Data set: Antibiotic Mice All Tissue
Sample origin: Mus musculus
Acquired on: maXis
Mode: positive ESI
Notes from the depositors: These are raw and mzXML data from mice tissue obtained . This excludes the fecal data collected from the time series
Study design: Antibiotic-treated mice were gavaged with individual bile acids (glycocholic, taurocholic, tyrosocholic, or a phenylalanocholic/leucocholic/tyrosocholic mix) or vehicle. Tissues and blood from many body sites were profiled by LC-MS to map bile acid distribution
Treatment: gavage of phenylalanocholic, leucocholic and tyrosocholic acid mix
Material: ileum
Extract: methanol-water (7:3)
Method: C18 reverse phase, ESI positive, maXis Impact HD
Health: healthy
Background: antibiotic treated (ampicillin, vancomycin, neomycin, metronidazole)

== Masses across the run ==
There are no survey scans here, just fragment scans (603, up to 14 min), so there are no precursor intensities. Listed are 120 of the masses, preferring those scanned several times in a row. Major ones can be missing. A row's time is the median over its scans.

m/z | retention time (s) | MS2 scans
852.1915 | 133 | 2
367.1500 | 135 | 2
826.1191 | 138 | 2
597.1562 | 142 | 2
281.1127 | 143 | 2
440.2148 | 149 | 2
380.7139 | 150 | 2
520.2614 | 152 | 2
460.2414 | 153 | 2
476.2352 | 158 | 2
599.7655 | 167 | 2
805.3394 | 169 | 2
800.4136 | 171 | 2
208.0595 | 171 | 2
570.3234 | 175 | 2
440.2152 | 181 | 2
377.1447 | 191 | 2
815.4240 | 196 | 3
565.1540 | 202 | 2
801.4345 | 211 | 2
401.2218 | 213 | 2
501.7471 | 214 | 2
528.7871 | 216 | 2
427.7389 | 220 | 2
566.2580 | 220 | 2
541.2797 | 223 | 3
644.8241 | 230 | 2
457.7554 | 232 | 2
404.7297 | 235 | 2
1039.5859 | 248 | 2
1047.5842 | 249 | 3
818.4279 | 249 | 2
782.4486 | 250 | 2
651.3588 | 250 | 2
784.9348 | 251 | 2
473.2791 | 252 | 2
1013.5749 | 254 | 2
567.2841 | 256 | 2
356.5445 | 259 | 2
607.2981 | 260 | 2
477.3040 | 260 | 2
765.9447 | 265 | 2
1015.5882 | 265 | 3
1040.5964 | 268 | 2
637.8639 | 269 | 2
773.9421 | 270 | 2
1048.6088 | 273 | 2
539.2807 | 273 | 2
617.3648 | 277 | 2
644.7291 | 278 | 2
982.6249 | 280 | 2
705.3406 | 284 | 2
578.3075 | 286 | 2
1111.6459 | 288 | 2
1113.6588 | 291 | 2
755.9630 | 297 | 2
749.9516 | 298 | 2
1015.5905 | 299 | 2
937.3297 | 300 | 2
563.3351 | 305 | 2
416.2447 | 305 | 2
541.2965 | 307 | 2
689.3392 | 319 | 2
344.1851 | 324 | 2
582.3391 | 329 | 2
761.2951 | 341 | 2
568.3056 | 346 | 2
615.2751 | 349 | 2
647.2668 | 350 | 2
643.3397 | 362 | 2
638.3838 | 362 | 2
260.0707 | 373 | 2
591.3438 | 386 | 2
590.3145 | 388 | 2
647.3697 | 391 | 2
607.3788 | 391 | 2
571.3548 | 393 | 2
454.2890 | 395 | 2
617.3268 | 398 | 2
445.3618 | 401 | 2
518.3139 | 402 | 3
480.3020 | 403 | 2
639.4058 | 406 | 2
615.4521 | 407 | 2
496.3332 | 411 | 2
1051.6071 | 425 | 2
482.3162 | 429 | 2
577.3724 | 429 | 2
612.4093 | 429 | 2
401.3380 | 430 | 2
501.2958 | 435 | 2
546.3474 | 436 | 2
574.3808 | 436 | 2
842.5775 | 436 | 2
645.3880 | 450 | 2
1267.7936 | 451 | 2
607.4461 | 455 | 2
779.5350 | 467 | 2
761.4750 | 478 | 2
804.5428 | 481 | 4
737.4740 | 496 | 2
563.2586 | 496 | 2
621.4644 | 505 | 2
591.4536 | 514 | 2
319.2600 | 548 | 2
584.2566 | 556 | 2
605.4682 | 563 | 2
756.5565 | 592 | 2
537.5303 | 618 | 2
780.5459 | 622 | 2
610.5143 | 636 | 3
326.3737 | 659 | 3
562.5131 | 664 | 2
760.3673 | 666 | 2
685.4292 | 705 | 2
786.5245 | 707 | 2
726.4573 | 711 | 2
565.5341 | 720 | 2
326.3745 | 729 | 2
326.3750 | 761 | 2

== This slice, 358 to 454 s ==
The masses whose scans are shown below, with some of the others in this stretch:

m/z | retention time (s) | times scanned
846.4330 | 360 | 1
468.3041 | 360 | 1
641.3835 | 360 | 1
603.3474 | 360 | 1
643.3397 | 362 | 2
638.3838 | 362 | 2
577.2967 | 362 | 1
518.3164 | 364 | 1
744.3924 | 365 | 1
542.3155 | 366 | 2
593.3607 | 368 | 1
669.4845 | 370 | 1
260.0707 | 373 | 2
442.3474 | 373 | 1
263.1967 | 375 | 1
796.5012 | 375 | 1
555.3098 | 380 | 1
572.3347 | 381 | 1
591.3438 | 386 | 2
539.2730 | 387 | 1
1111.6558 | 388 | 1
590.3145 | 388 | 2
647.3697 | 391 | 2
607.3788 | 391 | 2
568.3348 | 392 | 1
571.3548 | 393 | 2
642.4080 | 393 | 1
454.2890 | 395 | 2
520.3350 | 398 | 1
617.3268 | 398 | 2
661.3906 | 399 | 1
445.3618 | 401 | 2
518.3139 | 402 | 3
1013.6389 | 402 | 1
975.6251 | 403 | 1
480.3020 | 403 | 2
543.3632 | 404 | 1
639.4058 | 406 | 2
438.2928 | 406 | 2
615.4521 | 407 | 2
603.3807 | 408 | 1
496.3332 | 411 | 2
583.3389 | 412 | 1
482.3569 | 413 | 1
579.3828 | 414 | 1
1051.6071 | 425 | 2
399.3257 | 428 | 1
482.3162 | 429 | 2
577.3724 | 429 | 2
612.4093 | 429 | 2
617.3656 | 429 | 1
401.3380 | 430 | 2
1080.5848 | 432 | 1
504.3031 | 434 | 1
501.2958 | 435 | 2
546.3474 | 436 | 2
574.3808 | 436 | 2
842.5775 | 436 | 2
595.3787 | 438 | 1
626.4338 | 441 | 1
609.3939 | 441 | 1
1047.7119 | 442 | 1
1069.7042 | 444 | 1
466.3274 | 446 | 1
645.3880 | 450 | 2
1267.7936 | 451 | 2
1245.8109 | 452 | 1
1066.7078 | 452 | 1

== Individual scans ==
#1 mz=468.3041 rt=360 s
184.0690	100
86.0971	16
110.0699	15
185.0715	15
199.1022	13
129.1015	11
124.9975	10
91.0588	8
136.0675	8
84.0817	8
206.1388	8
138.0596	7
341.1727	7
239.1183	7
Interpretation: Ion formula probably C22H47NO7P+. A better scan would help confirm this.

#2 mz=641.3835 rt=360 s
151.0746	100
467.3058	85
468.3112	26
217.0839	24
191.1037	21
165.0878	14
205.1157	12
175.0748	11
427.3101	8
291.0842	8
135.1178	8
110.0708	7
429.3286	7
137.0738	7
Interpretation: Ion formula probably C34H57O11+. A better scan would help confirm this.

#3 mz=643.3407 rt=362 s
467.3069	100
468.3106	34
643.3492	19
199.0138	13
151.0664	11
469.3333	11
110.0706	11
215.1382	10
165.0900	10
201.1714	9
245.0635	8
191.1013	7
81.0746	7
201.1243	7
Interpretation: Ion formula probably C34H52NaO10+. A better scan would help confirm this. Some main peaks are unassigned, so the spectrum may be mixed.

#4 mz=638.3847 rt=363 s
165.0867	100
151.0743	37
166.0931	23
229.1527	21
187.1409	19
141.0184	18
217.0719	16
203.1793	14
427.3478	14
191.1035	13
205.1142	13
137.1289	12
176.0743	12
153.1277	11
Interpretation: Ion formula probably C34H56NO10+. A better scan would help confirm this. Some main peaks are unassigned, so the spectrum may be mixed.

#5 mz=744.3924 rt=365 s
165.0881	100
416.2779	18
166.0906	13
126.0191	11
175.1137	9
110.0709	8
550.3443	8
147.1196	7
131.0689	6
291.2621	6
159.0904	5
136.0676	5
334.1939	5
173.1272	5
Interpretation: Ion formula probably C37H62NO12S+. A better scan would help confirm this. Some main peaks are unassigned, so the spectrum may be mixed.

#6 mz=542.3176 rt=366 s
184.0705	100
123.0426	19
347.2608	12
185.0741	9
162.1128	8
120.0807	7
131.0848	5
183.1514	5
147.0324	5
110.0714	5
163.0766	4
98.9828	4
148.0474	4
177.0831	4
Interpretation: Fragments with one fitting formula: 162.1128 C7H16NO3+, 131.0848 C10H11+, 120.0807 C8H10N+. No formula scored well. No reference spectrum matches.

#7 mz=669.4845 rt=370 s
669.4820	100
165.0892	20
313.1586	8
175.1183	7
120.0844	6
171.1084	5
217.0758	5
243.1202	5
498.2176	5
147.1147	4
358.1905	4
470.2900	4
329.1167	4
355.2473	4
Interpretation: No formula scored well. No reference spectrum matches.

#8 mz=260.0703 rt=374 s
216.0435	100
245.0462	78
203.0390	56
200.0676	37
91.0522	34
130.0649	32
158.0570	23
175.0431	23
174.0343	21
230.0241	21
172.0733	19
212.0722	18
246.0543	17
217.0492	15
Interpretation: No formula scored well. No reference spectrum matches.

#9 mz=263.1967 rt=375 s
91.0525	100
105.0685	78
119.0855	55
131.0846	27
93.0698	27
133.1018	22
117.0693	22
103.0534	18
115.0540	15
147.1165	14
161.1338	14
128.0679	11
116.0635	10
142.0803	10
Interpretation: Ion formula probably C13H23N6+. The call may need more than this one scan. Confidence 0.62.
Peak formulas, by exact mass:
119.0855: C9H11+
117.0693: C9H9+
115.0540: C9H7+
105.0685: C8H9+
103.0534: C8H7+
93.0698: C7H9+

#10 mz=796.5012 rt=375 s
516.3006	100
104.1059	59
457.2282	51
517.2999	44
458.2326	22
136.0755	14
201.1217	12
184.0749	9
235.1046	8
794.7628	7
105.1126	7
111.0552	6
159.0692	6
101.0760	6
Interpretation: Fragments with one fitting formula: 111.0552 C5H7N2O+, 105.1126 C3H13N4+, 104.1059 C5H14NO+. No formula scored well. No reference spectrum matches.

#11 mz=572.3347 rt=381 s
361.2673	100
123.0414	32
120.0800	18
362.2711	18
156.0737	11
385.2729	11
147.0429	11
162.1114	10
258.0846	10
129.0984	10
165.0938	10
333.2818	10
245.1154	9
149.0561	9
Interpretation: Fragments with one fitting formula: 120.0800 C8H10N+. No formula scored well. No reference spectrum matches.

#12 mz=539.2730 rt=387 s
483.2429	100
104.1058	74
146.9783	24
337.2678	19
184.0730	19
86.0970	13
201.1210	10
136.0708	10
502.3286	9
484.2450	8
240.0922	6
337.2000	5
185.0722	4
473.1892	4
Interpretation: Fragments with one fitting formula: 104.1058 C5H14NO+, 86.0970 C5H12N+. No formula scored well. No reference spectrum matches.

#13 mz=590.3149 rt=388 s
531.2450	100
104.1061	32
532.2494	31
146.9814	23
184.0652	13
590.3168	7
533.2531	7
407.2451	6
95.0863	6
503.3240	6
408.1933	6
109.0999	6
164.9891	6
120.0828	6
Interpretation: Fragments with one fitting formula: 104.1061 C5H14NO+, 95.0863 C7H11+. No formula scored well. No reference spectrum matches.

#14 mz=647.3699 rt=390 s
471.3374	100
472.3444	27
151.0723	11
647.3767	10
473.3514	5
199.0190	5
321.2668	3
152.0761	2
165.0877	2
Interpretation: Ion formula probably C34H56NaO10+. A better scan would help confirm this. Some main peaks are unassigned, so the spectrum may be mixed.

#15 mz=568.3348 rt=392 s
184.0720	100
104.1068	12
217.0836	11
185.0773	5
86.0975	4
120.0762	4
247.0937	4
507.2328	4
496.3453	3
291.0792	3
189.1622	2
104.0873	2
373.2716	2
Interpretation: Probably LPC 22:6, C30H50NO7P, as [M+H]+. Confidence 0.79.
Peak formulas, by exact mass:
217.0836: C6H18O6P+
184.0720: C5H15NO4P+
104.1068: C5H14NO+
86.0975: C5H12N+

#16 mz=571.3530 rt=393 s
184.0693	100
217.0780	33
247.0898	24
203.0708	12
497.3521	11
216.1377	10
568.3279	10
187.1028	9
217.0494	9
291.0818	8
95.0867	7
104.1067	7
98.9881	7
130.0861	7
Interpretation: Ion formula probably C30H53NO7P+. What was isolated is the M+1 isotope of that ion.

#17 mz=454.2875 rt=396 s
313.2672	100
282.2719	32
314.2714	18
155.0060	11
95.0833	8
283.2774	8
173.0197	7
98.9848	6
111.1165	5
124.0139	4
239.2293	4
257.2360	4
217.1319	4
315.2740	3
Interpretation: Neutral losses: C2H8NO4P to 313.2672. Fragments with one fitting formula: 111.1165 C8H15+. No formula scored well. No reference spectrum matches.

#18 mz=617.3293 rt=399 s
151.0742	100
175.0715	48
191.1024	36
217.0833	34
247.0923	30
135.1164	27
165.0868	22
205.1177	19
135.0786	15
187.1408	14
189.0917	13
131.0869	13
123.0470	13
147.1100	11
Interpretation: Ion formula probably C34H49O10+. A better scan would help confirm this. Some main peaks are unassigned, so the spectrum may be mixed.

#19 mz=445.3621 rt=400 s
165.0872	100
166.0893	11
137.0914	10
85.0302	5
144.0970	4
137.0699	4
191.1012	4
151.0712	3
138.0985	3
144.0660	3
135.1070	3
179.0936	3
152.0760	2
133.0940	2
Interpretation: Formula candidates: C24H49N2O5+ 0.31. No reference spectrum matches.

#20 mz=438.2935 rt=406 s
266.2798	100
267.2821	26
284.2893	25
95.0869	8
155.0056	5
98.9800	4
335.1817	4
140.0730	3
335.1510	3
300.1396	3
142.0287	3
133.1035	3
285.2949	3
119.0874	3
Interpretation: Ion formula C21H45NO6P+; adduct and structure open. A better scan would help confirm this.

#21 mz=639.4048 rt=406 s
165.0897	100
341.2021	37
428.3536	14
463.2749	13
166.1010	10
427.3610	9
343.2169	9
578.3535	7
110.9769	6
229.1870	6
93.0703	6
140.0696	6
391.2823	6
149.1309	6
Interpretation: Ion formula probably C35H59O10+. A better scan would help confirm this. Confidence 0.74.
Peak formulas, by exact mass:
391.2823: C24H39O4+
165.0897: C10H13O2+
93.0703: C7H9+

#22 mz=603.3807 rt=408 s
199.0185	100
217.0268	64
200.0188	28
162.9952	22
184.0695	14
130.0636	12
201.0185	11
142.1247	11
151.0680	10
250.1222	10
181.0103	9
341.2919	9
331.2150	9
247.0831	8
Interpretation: Ion formula probably C33H56NaO8+. A better scan would help confirm this.

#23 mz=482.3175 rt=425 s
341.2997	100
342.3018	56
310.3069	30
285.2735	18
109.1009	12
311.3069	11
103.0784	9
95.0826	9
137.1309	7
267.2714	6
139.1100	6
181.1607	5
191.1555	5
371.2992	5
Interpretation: Neutral losses: C2H8NO4P to 341.2997. Fragments with one fitting formula: 109.1009 C8H13+. No formula scored well. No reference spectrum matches.

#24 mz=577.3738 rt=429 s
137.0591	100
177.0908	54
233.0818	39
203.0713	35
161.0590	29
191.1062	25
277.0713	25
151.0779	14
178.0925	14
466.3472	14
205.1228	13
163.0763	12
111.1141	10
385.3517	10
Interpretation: No formula scored well. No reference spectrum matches.

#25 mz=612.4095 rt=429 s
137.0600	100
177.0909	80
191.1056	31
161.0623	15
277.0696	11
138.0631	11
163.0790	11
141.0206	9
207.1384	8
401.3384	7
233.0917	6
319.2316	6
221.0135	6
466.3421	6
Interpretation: C33H58NO9+; most likely C33H54O9 as [M+NH4]+. No structure assigned. A better scan would help confirm this. Confidence 0.87.
Peak formulas, by exact mass:
401.3384: C27H45O2+
277.0696: C14H13O6+
207.1384: C13H19O2+
191.1056: C12H15O2+
177.0909: C11H13O2+
137.0600: C8H9O2+

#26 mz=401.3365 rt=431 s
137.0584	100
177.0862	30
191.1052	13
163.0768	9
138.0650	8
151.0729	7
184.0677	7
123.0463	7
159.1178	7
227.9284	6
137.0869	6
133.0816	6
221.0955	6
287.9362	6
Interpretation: Formula candidates: C22H45N2O4+ 0.34. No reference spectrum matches.

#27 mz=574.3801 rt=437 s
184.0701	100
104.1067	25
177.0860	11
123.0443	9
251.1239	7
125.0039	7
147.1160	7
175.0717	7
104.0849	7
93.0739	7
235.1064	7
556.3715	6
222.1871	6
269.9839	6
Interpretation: Fragments with one fitting formula: 147.1160 C11H15+, 104.1067 C5H14NO+. No formula scored well. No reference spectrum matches.

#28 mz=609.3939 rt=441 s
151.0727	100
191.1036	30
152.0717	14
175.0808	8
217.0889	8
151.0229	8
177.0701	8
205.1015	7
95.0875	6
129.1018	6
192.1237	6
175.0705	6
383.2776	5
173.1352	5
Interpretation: Ion formula probably C34H57O9+. A better scan would help confirm this. Some main peaks are unassigned, so the spectrum may be mixed.

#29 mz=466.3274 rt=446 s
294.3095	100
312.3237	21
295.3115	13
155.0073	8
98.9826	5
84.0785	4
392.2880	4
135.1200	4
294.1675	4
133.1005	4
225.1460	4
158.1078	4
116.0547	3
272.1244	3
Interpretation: Ion formula C23H49NO6P+; adduct and structure open. A better scan would help confirm this.

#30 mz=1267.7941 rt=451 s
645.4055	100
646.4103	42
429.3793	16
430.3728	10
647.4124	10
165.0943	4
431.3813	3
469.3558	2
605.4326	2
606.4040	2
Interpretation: Ion formula probably C70H116NaO18+. Some main peaks are unassigned, so the spectrum may be mixed.

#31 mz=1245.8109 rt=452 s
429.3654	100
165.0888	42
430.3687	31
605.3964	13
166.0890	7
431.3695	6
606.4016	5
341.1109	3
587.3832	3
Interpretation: Ion formula probably C70H117O18+. A better scan would help confirm this. Some main peaks are unassigned, so the spectrum may be mixed.

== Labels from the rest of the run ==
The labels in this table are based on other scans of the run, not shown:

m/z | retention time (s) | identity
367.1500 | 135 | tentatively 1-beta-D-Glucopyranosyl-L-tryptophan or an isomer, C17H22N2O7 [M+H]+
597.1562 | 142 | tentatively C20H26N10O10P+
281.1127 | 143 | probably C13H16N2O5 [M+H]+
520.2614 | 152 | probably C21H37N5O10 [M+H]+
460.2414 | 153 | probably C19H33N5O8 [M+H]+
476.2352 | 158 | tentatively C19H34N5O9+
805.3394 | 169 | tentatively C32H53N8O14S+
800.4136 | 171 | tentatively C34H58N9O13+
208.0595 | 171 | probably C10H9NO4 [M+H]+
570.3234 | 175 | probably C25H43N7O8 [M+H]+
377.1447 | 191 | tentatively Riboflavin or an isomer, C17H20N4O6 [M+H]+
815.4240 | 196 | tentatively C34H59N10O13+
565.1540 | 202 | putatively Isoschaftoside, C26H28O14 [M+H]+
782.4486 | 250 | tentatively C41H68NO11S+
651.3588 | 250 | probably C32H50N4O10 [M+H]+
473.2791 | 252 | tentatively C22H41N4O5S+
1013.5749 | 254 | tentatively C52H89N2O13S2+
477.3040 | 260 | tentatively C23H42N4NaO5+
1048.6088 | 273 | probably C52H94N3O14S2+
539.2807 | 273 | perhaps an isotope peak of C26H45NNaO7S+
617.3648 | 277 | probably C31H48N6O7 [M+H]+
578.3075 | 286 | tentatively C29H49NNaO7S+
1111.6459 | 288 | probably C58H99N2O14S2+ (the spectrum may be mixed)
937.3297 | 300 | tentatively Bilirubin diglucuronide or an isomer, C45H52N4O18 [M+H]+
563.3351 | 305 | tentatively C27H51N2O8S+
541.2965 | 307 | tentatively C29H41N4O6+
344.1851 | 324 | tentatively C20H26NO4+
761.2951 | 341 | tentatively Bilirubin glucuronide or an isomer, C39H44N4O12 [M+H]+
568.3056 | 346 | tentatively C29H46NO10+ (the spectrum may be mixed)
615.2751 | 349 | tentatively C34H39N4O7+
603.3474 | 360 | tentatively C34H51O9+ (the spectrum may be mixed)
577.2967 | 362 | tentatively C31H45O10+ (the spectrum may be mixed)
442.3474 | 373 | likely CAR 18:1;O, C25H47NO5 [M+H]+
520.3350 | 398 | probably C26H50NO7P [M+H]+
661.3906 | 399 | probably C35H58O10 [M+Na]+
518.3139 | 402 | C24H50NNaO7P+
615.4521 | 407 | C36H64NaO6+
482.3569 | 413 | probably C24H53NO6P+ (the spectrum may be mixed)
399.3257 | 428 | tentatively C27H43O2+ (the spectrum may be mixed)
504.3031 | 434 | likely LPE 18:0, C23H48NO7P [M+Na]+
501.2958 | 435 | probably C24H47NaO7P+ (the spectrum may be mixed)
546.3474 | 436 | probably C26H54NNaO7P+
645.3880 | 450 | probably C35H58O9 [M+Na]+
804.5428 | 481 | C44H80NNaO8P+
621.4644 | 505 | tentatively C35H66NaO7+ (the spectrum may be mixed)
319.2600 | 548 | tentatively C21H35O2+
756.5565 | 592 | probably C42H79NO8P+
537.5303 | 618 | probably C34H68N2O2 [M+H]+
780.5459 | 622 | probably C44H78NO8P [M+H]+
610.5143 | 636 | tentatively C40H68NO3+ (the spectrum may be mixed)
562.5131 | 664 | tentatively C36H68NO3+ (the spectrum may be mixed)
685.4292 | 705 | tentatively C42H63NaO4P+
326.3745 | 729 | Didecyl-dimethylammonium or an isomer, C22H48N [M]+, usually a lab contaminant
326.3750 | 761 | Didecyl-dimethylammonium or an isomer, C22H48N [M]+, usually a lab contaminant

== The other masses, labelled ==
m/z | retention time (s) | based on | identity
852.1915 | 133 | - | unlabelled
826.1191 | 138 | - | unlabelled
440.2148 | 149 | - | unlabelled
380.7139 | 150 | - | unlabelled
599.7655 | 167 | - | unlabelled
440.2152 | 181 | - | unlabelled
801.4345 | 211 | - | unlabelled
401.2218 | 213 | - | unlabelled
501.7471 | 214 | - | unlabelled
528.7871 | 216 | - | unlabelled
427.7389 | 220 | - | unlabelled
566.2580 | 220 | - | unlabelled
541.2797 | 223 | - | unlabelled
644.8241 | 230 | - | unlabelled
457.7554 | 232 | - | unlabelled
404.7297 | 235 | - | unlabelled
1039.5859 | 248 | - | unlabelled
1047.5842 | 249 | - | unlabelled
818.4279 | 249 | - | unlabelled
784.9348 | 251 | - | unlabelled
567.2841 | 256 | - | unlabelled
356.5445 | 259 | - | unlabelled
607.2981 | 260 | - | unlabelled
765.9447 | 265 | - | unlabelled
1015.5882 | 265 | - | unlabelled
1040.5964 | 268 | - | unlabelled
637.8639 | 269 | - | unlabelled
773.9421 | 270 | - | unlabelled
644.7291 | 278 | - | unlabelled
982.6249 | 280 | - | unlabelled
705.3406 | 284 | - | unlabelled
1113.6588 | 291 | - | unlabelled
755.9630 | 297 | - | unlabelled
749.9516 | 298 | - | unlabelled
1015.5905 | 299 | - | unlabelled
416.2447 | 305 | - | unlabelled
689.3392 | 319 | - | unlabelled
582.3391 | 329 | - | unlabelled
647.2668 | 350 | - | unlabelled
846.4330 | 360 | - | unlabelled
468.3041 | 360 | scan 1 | tentatively C22H47NO7P+
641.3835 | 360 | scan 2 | tentatively C34H57O11+
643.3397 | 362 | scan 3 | tentatively C34H52NaO10+ (the spectrum may be mixed)
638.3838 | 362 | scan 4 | tentatively C34H56NO10+ (the spectrum may be mixed)
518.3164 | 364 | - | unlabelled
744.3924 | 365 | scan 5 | tentatively C37H62NO12S+ (the spectrum may be mixed)
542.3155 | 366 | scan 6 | unlabelled
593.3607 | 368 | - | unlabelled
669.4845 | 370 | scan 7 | unlabelled
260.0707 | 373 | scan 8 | unlabelled
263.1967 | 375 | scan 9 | tentatively C13H23N6+
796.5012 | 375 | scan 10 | unlabelled
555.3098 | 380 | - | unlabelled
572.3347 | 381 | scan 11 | unlabelled
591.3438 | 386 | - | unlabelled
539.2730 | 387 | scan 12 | unlabelled
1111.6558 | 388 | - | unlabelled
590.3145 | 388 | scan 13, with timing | probably [M+Na]+ of the molecule that gives 568.3348 (likely LPC 22:6)
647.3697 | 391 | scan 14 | tentatively C34H56NaO10+ (the spectrum may be mixed)
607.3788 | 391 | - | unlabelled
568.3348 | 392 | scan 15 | likely LPC 22:6, C30H50NO7P [M+H]+
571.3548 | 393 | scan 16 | perhaps an isotope peak of C30H53NO7P+
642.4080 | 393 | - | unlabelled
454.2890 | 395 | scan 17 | unlabelled
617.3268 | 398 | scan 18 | tentatively C34H49O10+ (the spectrum may be mixed)
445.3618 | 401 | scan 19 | unlabelled
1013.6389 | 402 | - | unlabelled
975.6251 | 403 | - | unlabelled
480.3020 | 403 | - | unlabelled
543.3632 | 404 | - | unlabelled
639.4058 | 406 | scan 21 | tentatively C35H59O10+
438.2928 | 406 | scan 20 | probably C21H45NO6P+
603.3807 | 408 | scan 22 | tentatively C33H56NaO8+
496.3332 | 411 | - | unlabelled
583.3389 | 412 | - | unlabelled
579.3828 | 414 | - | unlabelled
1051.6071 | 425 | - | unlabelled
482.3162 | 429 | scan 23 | unlabelled
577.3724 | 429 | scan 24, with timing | probably [M+H-H2O]+ of the molecule that gives 612.4093 (C33H54O9)
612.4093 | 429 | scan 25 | probably C33H54O9 [M+NH4]+
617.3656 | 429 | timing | probably [M+Na]+ of the molecule that gives 612.4093 (C33H54O9)
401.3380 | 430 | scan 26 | unlabelled
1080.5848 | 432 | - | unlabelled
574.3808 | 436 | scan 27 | unlabelled
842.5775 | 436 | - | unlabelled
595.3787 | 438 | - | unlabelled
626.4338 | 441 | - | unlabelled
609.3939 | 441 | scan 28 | tentatively C34H57O9+ (the spectrum may be mixed)
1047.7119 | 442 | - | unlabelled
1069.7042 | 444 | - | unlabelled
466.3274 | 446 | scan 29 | probably C23H49NO6P+
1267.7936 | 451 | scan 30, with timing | probably [2M+Na]+ of the molecule that gives 645.3880 (C35H58O9)
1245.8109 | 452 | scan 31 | tentatively C70H117O18+ (the spectrum may be mixed)
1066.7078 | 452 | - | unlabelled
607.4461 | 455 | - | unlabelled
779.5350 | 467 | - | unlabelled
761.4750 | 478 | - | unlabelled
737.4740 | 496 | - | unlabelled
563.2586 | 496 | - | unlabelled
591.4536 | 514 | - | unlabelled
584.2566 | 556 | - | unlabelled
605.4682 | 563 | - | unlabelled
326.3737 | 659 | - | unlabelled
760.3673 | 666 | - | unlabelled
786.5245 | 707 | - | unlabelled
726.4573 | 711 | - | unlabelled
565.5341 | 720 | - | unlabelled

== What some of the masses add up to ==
- At 392 s, 2 masses probably come from one molecule, likely LPC 22:6 (C30H50NO7P): 568.3348 [M+H]+ and 590.3145 [M+Na]+.
- At 429 s, 3 masses probably come from one molecule, C33H54O9: 612.4093 [M+NH4]+, 617.3656 [M+Na]+ and 577.3724 [M+H-H2O]+.
- At 450 s, 2 masses probably come from one molecule, C35H58O9: 645.3880 [M+Na]+ and 1267.7936 [2M+Na]+.